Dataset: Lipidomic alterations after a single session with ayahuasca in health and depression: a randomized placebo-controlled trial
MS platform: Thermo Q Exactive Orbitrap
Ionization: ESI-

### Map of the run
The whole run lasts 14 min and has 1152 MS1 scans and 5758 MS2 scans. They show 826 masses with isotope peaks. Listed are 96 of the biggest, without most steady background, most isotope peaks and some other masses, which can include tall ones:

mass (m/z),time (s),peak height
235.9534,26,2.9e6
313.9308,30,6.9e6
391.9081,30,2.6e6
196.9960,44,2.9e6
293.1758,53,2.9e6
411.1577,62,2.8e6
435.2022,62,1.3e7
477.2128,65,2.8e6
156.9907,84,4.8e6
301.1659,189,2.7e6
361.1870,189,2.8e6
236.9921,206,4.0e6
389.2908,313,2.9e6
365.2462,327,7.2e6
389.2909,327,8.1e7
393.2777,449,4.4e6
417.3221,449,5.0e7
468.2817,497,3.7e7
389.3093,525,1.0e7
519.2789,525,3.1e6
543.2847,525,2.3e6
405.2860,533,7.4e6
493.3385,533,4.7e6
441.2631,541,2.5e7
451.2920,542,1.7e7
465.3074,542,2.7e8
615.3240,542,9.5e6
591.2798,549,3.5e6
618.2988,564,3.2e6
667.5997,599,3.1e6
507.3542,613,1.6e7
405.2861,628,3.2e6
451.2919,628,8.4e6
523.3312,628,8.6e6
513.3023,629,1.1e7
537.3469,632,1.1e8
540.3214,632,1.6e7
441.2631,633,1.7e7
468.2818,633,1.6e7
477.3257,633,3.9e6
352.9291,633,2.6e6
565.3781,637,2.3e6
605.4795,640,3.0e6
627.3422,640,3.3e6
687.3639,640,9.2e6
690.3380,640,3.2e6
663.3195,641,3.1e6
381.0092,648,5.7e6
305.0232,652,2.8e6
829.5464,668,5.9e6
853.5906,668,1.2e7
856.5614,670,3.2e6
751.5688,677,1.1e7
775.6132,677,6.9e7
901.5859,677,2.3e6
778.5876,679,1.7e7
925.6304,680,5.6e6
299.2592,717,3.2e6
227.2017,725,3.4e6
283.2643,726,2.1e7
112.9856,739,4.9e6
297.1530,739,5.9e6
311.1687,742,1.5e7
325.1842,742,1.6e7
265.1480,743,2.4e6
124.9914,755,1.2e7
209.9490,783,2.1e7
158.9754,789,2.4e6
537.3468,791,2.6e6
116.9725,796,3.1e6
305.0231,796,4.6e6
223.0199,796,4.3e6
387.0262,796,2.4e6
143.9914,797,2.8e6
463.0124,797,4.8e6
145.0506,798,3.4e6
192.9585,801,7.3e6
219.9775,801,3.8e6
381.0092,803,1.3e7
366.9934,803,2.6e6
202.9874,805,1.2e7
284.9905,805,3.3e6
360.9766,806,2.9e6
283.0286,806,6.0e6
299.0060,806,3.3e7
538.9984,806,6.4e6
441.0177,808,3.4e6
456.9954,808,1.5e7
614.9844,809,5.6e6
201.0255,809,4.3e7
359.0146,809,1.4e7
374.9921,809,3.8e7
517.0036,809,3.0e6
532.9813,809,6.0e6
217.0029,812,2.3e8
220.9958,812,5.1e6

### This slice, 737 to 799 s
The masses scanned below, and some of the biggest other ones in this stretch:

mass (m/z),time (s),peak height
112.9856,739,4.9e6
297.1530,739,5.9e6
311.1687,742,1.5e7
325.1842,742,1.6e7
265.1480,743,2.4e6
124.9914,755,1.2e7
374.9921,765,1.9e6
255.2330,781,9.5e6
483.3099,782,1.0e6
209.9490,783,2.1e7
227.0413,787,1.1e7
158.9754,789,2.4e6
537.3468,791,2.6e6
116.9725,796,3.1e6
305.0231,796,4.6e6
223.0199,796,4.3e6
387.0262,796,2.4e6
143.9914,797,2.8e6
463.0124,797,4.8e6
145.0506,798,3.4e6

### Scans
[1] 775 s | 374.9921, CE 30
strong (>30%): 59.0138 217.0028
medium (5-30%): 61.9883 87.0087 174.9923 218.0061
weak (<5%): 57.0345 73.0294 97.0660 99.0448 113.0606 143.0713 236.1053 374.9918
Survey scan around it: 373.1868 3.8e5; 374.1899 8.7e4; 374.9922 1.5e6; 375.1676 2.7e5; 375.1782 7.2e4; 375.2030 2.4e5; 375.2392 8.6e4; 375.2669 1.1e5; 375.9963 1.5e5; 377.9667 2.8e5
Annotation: By mass alone: 87.0087 C3H3O3-, 59.0138 C2H3O2-. Formula: undetermined. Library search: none.

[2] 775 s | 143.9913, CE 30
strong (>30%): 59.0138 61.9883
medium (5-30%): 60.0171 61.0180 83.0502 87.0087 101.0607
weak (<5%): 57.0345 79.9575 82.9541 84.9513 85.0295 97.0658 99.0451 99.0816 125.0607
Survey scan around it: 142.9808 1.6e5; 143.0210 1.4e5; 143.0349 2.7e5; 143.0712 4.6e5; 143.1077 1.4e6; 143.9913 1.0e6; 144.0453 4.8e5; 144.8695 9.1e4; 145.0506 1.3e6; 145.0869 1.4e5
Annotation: Probably not a sample metabolite as such: salt cluster ion, C2H3NO5Na-. Confidence 0.97.

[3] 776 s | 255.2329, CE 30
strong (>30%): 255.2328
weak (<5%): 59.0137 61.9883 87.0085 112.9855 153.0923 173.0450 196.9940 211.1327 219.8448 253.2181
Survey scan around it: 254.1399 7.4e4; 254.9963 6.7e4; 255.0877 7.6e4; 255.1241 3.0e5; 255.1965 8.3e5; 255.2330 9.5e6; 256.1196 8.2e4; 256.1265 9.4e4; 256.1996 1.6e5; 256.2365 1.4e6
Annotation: The ion is C16H31O2-.

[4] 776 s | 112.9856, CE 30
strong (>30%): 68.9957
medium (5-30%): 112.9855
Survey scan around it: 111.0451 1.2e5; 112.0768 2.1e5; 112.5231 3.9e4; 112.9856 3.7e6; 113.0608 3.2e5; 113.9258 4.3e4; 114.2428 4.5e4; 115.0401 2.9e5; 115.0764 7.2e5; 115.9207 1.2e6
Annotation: [M-H]- of C2HF3O2; a weak lead is Trifluoroacetic acid, O=C(O)C(F)(F)F or something close to it. Confidence 0.52. Class: Carboxylic acids and derivatives.
Candidates for C2HF3O2 [M-H]-, with the chance of each:
0.49 Trifluoroacetic acid, O=C(O)C(F)(F)F
0.51 not listed
Peaks:
68.9957: CF3- loss of CO2
112.9855: C2F3O2- (precursor)

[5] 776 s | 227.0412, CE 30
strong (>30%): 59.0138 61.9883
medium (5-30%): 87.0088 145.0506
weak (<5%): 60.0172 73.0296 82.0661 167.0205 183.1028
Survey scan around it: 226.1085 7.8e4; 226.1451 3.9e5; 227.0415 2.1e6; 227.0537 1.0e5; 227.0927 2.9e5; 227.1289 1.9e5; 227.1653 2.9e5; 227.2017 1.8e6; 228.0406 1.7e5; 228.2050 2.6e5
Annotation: By mass alone: 87.0088 C3H3O3-, 59.0138 C2H3O2-. Formula: undetermined. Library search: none. The spectrum may be mixed.

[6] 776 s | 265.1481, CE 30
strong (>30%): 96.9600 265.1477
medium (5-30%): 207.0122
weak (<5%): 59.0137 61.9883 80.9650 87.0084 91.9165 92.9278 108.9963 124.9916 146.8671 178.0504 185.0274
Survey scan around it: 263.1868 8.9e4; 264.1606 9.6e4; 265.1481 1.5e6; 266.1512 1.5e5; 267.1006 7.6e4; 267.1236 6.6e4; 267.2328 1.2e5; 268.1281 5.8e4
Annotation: [M-H]- of C12H26O4S; a weak lead is Dodecyl sulfate, CCCCCCCCCCCCOS(=O)(=O)O or something close to it. Confidence 0.65. Class: Organic sulfuric acids and derivatives.
Peaks:
59.0137: C2H3O2-
80.9650: HO3S-
96.9600: HO4S-
124.9916: C2H5O4S-
265.1477: C12H25O4S- (precursor)

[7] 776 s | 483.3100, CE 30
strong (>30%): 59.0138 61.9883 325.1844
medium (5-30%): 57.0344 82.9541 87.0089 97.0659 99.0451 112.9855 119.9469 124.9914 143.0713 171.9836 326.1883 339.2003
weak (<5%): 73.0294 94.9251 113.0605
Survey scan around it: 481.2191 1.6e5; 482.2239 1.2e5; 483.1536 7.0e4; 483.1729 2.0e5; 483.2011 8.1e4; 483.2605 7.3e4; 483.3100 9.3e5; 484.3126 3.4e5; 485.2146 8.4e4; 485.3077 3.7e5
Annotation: By mass alone: 143.0713 C7H11O3-, 99.0451 C5H7O2-, 97.0659 C6H9O-, 87.0089 C3H3O3-, 59.0138 C2H3O2-, 57.0344 C3H5O-. Formula: undetermined. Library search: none.

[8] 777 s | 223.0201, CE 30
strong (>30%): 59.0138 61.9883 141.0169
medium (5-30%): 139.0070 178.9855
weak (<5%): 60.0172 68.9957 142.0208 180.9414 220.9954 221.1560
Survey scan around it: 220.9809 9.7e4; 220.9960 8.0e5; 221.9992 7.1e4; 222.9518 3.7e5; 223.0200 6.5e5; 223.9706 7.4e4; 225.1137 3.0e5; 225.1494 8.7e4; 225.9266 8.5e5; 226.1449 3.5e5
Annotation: Probably not a sample metabolite as such: salt cluster ion, C6H9O6Na2-. Confidence 0.96.

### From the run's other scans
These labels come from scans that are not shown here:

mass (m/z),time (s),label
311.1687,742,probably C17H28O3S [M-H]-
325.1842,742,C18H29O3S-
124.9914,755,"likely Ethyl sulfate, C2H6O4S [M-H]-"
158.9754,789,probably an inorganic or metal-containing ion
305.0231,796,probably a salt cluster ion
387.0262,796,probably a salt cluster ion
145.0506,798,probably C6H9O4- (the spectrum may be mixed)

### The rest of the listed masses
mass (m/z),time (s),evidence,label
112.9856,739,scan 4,"tentatively Trifluoroacetic acid or an isomer, C2HF3O2 [M-H]-, usually a lab contaminant"
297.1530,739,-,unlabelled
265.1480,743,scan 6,"tentatively Dodecyl sulfate or an isomer, C12H26O4S [M-H]-, usually a lab contaminant"
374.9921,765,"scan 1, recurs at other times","unlabelled (perhaps background, or a peak's tail)"
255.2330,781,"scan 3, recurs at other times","probably C16H31O2- (perhaps background, or a peak's tail)"
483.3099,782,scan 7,unlabelled
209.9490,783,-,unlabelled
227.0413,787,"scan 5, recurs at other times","unlabelled (perhaps background, or a peak's tail)"
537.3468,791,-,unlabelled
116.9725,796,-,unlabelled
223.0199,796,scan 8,probably a salt cluster ion
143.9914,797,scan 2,probably a salt cluster ion
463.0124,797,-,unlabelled